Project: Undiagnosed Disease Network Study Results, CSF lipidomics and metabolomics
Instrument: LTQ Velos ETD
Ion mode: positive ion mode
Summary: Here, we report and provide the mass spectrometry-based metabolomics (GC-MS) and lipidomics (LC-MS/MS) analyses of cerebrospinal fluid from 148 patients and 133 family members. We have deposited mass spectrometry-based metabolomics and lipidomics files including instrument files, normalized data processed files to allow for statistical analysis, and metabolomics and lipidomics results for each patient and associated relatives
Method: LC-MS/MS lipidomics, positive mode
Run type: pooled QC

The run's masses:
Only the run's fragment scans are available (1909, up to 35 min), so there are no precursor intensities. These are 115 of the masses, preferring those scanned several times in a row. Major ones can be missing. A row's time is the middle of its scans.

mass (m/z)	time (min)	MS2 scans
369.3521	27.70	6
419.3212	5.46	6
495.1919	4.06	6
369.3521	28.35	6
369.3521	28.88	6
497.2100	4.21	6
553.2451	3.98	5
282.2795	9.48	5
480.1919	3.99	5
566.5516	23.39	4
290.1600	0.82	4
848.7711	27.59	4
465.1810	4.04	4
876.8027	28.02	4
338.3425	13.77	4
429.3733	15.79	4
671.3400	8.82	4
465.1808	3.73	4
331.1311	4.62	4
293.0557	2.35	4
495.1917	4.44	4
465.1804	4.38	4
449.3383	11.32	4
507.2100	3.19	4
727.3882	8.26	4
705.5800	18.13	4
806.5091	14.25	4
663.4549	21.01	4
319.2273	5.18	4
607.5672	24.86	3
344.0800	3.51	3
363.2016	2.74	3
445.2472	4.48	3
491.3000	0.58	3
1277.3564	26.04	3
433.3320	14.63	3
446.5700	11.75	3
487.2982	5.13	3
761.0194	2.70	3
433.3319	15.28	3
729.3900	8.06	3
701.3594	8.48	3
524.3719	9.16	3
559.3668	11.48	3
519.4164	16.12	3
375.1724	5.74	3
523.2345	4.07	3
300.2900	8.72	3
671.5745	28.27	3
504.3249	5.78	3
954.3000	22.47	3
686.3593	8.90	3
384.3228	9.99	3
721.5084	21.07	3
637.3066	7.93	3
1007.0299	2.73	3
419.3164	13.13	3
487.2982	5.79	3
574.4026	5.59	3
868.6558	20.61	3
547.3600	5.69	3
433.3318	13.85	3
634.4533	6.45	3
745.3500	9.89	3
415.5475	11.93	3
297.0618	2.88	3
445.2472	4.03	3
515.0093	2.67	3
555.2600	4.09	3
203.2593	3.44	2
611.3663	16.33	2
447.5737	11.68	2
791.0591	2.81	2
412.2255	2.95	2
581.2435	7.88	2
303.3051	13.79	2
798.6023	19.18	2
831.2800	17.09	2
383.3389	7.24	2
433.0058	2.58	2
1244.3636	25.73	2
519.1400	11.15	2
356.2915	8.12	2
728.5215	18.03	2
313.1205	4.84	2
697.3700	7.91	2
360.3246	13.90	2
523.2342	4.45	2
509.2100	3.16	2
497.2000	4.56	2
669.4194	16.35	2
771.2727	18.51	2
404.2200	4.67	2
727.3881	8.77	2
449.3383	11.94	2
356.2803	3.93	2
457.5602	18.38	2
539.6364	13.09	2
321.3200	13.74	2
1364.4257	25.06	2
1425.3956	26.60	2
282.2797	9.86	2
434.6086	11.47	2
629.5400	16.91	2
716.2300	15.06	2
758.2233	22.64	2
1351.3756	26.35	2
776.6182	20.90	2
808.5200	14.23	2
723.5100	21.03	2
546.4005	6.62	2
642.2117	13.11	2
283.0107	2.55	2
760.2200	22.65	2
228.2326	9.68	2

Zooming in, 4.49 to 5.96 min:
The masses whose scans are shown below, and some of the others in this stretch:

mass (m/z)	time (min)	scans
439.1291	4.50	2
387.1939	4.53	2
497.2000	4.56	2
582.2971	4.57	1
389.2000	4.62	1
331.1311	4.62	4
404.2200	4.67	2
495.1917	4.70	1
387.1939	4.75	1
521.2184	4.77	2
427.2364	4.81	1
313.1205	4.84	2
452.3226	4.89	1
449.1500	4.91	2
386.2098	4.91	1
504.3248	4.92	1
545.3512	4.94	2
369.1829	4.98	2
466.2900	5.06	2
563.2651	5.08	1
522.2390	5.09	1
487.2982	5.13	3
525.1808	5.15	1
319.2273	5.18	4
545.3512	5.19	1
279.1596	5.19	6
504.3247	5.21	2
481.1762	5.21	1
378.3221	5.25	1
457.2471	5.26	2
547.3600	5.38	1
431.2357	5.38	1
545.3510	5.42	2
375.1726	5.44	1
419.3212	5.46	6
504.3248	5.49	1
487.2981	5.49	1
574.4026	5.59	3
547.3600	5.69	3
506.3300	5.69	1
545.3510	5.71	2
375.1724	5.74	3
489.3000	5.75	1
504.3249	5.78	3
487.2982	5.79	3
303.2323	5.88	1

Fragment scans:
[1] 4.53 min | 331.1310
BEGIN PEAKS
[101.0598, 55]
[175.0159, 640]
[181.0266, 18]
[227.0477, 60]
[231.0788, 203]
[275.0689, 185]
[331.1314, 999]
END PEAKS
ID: Mass differences fit C4H8 to 275.0689. Peaks explained: 275.0689 C11H16O6P+, 231.0788 C10H16O4P+, 227.0477 C10H12O4P+, 175.0159 C6H8O4P+. Best ion formula, uncertain: C15H24O6P+. Estimated probability 0.50.
Possible structures for C15H23O6P [M+H]+ (probability): CCCCOP(=O)(OCC1(CO)COC1)Oc1ccccc1 (in silico) 15% | something else 85%

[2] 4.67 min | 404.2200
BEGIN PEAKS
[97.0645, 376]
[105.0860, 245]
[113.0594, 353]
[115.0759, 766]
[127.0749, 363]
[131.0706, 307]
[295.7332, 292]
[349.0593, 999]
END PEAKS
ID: Best ion formula, uncertain: C22H26N7O+. This scan alone may not settle the call.

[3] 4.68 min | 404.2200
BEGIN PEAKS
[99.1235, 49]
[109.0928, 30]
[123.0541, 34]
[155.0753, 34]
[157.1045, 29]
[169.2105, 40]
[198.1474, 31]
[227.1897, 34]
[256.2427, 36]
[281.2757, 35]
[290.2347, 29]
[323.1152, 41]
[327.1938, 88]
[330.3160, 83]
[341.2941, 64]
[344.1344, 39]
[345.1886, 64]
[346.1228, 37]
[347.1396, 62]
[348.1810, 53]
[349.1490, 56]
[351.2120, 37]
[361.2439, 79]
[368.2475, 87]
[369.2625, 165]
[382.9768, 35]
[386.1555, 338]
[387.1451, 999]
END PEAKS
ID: Best ion formula, uncertain: C22H26N7O+. This scan alone may not settle the call. Some main peaks are unassigned, so the spectrum may be mixed.

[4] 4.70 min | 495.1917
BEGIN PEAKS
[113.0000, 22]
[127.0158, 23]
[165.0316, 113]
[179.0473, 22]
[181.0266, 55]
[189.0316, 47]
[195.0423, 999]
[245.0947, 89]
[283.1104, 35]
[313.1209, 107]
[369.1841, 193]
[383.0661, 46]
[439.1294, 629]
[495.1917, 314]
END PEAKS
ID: Mass differences fit C4H8 to 439.1294. Tentative formulas, best first: C21H37O9P2+, score 0.85. Top candidate: [M+H]+ of C21H36O9P2. Under C21H37O9P2+: assigned product ions: 439.1294 C17H29O9P2+, 369.1841 C19H30O5P+, 195.0423 C6H12O5P+. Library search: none.

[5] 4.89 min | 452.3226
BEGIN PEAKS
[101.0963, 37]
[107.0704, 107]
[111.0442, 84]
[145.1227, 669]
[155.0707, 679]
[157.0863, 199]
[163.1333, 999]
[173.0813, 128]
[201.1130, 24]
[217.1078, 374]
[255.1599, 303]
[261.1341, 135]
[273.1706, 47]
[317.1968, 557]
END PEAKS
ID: Likely Bis[2-(2-butoxyethoxy)ethyl] hexandioate, CCCCOCCOCCOC(=O)CCCCC(=O)OCCOCCOCCCC (C22H42O8, [M+NH4]+). Estimated probability 0.72.
Possible structures for C22H42O8 [M+NH4]+ (probability): Bis[2-(2-butoxyethoxy)ethyl] hexandioate, CCCCOCCOCCOC(=O)CCCCC(=O)OCCOCCOCCCC 72% | bis[2-[2-(2-methylpropoxy)ethoxy]ethyl] hexanedioate, CC(C)COCCOCCOC(=O)CCCCC(=O)OCCOCCOCC(C)C 7% | bis[2-(2-butoxyethoxy)ethyl] 3-methylpentanedioate, CCCCOCCOCCOC(=O)CC(C)CC(=O)OCCOCCOCCCC 3% | something else 18%

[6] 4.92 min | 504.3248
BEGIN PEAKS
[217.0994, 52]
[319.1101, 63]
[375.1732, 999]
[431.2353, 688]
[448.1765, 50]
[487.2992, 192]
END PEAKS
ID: Mass differences fit NH3 to 487.2992. Assigned ions: 487.2992 C29H44O4P+, 431.2353 C25H36O4P+, 375.1732 C21H28O4P+, 319.1101 C17H20O4P+. Best ion formula, uncertain: C29H47NO4P+. Estimated probability 0.59.
Possible structures for C29H43O4P [M+NH4]+ (probability): CC(C)(C)c1cc2c(c(C(C)(C)C)c1)OP(=O)(O)Oc1c(cc(C(C)(C)C)cc1C(C)(C)C)C2 47% | something else 53%

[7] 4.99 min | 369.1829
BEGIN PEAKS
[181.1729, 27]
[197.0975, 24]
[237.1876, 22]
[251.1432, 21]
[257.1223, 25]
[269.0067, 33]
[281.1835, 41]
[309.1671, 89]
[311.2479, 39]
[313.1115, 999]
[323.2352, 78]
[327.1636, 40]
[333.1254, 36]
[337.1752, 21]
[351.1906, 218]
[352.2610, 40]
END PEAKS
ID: Best ion formula, uncertain: C21H25N2O4+. This scan alone may not settle the call. Some main peaks are unassigned, so the spectrum may be mixed.

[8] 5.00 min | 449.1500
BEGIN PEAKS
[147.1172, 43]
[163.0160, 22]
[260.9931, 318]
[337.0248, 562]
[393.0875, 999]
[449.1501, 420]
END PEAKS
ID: Mass differences fit C4H8 to 393.0875. Tentative formulas, best first: C19H31O8P2+, score 0.31. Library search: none.

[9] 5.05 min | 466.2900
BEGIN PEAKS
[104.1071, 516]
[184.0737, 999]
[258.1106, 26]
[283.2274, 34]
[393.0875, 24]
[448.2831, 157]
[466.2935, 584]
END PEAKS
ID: Fragments with one fitting formula: 104.1071 C5H14NO+. Tentative formulas, best first: C24H40N3O6+, score 0.22. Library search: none.

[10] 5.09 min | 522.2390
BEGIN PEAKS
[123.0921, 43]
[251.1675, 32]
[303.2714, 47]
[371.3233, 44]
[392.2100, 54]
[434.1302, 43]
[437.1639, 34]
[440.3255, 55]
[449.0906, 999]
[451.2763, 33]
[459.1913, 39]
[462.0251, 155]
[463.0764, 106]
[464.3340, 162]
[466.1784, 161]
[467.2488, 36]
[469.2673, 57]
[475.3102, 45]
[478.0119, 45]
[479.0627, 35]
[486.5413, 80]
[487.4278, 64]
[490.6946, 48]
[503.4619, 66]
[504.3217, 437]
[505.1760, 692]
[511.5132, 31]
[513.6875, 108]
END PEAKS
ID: Mass differences fit C4H8 to 466.1784. Best ion formula, uncertain: C32H32N3O4+. This scan alone may not settle the call. Some main peaks are unassigned, so the spectrum may be mixed.

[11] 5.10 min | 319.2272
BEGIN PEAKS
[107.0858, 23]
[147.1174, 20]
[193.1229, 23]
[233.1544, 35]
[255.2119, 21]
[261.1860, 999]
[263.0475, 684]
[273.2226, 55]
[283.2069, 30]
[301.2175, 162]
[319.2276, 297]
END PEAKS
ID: Peaks explained: 301.2175 C20H29O2+, 273.2226 C19H29O+, 261.1860 C17H25O2+. The ion is C20H31O3+. Estimated probability 1.00.

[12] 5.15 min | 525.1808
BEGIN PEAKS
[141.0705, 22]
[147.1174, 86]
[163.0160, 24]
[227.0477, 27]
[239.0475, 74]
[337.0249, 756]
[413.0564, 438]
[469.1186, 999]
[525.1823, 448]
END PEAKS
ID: Mass differences fit C4H8 to 469.1186. Fragments: 469.1186 C21H27O8P2+, 413.0564 C17H19O8P2+, 337.0249 C11H15O8P2+. Best ion formula, uncertain: C25H35O8P2+. Estimated probability 0.67.
Possible structures for C25H34O8P2 [M+H]+ (probability): CC(C)(C)c1ccc(OP2(=O)OCC3(COP(=O)(Oc4ccccc4)OC3)CO2)c(C(C)(C)C)c1 (in silico) 13% | something else 87%

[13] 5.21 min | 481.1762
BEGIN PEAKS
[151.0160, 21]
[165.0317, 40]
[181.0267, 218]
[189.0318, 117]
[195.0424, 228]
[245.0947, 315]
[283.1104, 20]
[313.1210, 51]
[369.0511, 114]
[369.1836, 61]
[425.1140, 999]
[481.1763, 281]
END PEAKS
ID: Mass differences fit C4H8 to 425.1140. Tentative formulas, best first: C20H35O9P2+, score 0.36; C25H31NaO6P+, score 0.13. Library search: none.

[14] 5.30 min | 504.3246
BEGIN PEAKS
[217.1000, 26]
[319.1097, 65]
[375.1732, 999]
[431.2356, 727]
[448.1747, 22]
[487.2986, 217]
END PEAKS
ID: Mass differences fit NH3 to 487.2986. Peaks explained: 487.2986 C29H44O4P+, 431.2356 C25H36O4P+, 375.1732 C21H28O4P+. Best ion formula, uncertain: C29H47NO4P+. Estimated probability 0.59.
Possible structures for C29H43O4P [M+NH4]+ (probability): CC(C)(C)c1cc2c(c(C(C)(C)C)c1)OP(=O)(O)Oc1c(cc(C(C)(C)C)cc1C(C)(C)C)C2 47% | something else 53%

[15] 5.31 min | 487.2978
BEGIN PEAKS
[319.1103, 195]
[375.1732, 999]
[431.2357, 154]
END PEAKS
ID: Mass differences fit C4H8 to 431.2357. Fragment formulas: 431.2357 C25H36O4P+, 375.1732 C21H28O4P+, 319.1103 C17H20O4P+. Tentatively CC(C)(C)c1cc2c(c(C(C)(C)C)c1)OP(=O)(O)Oc1c(cc(C(C)(C)C)cc1C(C)(C)C)C2 (C29H43O4P, [M+H]+). Estimated probability 0.54. Class: Organic phosphoric acids and derivatives.
Possible structures for C29H43O4P [M+H]+ (probability): CC(C)(C)c1cc2c(c(C(C)(C)C)c1)OP(=O)(O)Oc1c(cc(C(C)(C)C)cc1C(C)(C)C)C2 54% | CC(C)(C)c1ccc2c(C(C)(C)C)c1Cc1c(C(C)(C)C)ccc(c1C(C)(C)C)OP(=O)(O)O2 4% | COP1(=O)Oc2c(cc(C(C)(C)C)cc2C(C)(C)C)-c2cc(C(C)(C)C)cc(C(C)(C)C)c2O1 4% | CC(C)(C)c1cc2c(c(C(C)(C)C)c1)Cc1c(cc(C(C)(C)C)cc1C(C)(C)C)OP(=O)(O)O2 4% | something else 34%

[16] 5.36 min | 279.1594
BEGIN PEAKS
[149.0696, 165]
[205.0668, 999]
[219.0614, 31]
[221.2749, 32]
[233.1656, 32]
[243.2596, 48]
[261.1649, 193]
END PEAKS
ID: Best ion formula, uncertain: C16H23O4+. This scan alone may not settle the call. Some main peaks are unassigned, so the spectrum may be mixed.

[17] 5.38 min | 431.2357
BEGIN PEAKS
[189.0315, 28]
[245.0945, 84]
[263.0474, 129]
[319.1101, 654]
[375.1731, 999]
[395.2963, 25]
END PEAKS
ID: Mass differences fit C4H8 to 375.1731. Tentative formulas, best first: C25H36O4P+, score 0.12. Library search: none.

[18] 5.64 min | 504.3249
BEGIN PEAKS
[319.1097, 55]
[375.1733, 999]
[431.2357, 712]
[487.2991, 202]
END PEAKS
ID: Mass differences fit NH3 to 487.2991. Fragment formulas: 487.2991 C29H44O4P+, 431.2357 C25H36O4P+, 375.1733 C21H28O4P+, 319.1097 C17H20O4P+. Best ion formula, uncertain: C29H47NO4P+. Estimated probability 0.59.
Possible structures for C29H43O4P [M+NH4]+ (probability): CC(C)(C)c1cc2c(c(C(C)(C)C)c1)OP(=O)(O)Oc1c(cc(C(C)(C)C)cc1C(C)(C)C)C2 47% | something else 53%

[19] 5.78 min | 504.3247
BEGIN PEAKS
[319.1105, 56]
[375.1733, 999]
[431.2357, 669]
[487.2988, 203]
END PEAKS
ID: Mass differences fit NH3 to 487.2988. Assigned product ions: 487.2988 C29H44O4P+, 431.2357 C25H36O4P+, 375.1733 C21H28O4P+. Best ion formula, uncertain: C29H47NO4P+. Estimated probability 0.59.
Possible structures for C29H43O4P [M+NH4]+ (probability): CC(C)(C)c1cc2c(c(C(C)(C)C)c1)OP(=O)(O)Oc1c(cc(C(C)(C)C)cc1C(C)(C)C)C2 47% | something else 53%

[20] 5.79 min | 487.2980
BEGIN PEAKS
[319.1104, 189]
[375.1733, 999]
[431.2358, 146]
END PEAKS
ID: Mass differences fit C4H8 to 431.2358. Fragment formulas: 431.2358 C25H36O4P+, 375.1733 C21H28O4P+, 319.1104 C17H20O4P+. Tentatively CC(C)(C)c1cc2c(c(C(C)(C)C)c1)OP(=O)(O)Oc1c(cc(C(C)(C)C)cc1C(C)(C)C)C2 (C29H43O4P, [M+H]+). Estimated probability 0.54. Class: Organic phosphoric acids and derivatives.
Possible structures for C29H43O4P [M+H]+ (probability): CC(C)(C)c1cc2c(c(C(C)(C)C)c1)OP(=O)(O)Oc1c(cc(C(C)(C)C)cc1C(C)(C)C)C2 54% | CC(C)(C)c1ccc2c(C(C)(C)C)c1Cc1c(C(C)(C)C)ccc(c1C(C)(C)C)OP(=O)(O)O2 4% | COP1(=O)Oc2c(cc(C(C)(C)C)cc2C(C)(C)C)-c2cc(C(C)(C)C)cc(C(C)(C)C)c2O1 4% | CC(C)(C)c1cc2c(c(C(C)(C)C)c1)Cc1c(cc(C(C)(C)C)cc1C(C)(C)C)OP(=O)(O)O2 4% | something else 34%

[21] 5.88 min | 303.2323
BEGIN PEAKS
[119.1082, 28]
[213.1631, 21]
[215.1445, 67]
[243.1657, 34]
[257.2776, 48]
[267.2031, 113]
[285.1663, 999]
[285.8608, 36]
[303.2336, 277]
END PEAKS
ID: The ion is C20H31O2+. This scan alone may not settle the call. Some main peaks are unassigned, so the spectrum may be mixed.

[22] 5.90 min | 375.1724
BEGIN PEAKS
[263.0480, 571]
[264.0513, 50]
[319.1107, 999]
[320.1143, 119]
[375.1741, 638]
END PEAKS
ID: Mass differences fit C4H8 to 319.1107. Tentative formulas, best first: C21H28O4P+, score 0.52. Top candidate: [M+H]+ of C21H27O4P. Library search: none.

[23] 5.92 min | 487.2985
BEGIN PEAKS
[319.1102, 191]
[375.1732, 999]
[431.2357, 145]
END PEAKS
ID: Mass differences fit C4H8 to 431.2357. Assigned ions: 431.2357 C25H36O4P+, 375.1732 C21H28O4P+, 319.1102 C17H20O4P+. Tentatively CC(C)(C)c1cc2c(c(C(C)(C)C)c1)OP(=O)(O)Oc1c(cc(C(C)(C)C)cc1C(C)(C)C)C2 (C29H43O4P, [M+H]+). Estimated probability 0.54. Class: Organic phosphoric acids and derivatives.
Possible structures for C29H43O4P [M+H]+ (probability): CC(C)(C)c1cc2c(c(C(C)(C)C)c1)OP(=O)(O)Oc1c(cc(C(C)(C)C)cc1C(C)(C)C)C2 54% | CC(C)(C)c1ccc2c(C(C)(C)C)c1Cc1c(C(C)(C)C)ccc(c1C(C)(C)C)OP(=O)(O)O2 4% | COP1(=O)Oc2c(cc(C(C)(C)C)cc2C(C)(C)C)-c2cc(C(C)(C)C)cc(C(C)(C)C)c2O1 4% | CC(C)(C)c1cc2c(c(C(C)(C)C)c1)Cc1c(cc(C(C)(C)C)cc1C(C)(C)C)OP(=O)(O)O2 4% | something else 34%

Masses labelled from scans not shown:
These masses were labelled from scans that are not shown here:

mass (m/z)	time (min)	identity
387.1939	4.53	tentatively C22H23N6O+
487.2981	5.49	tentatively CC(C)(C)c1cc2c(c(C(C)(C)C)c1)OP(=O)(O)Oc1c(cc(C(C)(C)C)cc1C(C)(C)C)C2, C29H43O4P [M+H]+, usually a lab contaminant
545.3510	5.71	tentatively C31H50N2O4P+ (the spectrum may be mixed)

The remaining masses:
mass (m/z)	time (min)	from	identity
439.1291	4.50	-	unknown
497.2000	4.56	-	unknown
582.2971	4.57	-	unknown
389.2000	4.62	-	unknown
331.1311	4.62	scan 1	tentatively C15H24O6P+
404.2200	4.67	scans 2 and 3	tentatively C22H26N7O+
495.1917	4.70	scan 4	unknown
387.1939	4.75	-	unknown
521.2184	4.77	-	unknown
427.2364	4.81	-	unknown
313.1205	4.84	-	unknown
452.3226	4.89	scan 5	likely Bis[2-(2-butoxyethoxy)ethyl] hexandioate, C22H42O8 [M+NH4]+, usually a lab contaminant
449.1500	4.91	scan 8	unknown
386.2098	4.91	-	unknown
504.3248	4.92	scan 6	tentatively C29H47NO4P+
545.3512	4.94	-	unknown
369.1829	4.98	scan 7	tentatively C21H25N2O4+ (the spectrum may be mixed)
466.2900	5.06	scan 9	unknown
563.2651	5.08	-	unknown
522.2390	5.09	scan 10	tentatively C32H32N3O4+ (the spectrum may be mixed)
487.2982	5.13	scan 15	tentatively CC(C)(C)c1cc2c(c(C(C)(C)C)c1)OP(=O)(O)Oc1c(cc(C(C)(C)C)cc1C(C)(C)C)C2, C29H43O4P [M+H]+, usually a lab contaminant
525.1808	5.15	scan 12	tentatively C25H35O8P2+
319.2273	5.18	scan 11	C20H31O3+
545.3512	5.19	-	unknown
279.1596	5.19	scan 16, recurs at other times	tentatively C16H23O4+ (the spectrum may be mixed) (perhaps background, or a peak's tail)
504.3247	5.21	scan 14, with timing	probably [M+NH4]+ of the molecule that gives 487.2982 (C29H43O4P), usually a lab contaminant
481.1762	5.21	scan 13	unknown
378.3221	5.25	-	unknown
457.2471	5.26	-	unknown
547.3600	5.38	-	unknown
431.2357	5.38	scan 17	unknown
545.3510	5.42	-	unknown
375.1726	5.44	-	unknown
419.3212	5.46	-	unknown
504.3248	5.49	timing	probably [M+NH4]+ of the molecule that gives 487.2981 (C29H43O4P), usually a lab contaminant
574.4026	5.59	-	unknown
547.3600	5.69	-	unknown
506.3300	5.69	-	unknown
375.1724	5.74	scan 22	unknown
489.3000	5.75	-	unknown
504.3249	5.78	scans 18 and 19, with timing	probably [M+NH4]+ of the molecule that gives 487.2982 (C29H43O4P), usually a lab contaminant
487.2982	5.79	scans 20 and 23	tentatively CC(C)(C)c1cc2c(c(C(C)(C)C)c1)OP(=O)(O)Oc1c(cc(C(C)(C)C)cc1C(C)(C)C)C2, C29H43O4P [M+H]+, usually a lab contaminant
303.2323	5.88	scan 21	probably C20H31O2+ (the spectrum may be mixed)

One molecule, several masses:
- At 5.13 min, 2 masses probably come from one molecule, tentatively CC(C)(C)c1cc2c(c(C(C)(C)C)c1)OP(=O)(O)Oc1c(cc(C(C)(C)C)cc1C(C)(C)C)C2 (C29H43O4P), usually a lab contaminant: 487.2982 [M+H]+ and 504.3247 [M+NH4]+.
- At 5.49 min, 2 masses probably come from one molecule, tentatively CC(C)(C)c1cc2c(c(C(C)(C)C)c1)OP(=O)(O)Oc1c(cc(C(C)(C)C)cc1C(C)(C)C)C2 (C29H43O4P), usually a lab contaminant: 487.2981 [M+H]+ and 504.3248 [M+NH4]+.
- At 5.79 min, 2 masses probably come from one molecule, tentatively CC(C)(C)c1cc2c(c(C(C)(C)C)c1)OP(=O)(O)Oc1c(cc(C(C)(C)C)cc1C(C)(C)C)C2 (C29H43O4P), usually a lab contaminant: 487.2982 [M+H]+ and 504.3249 [M+NH4]+.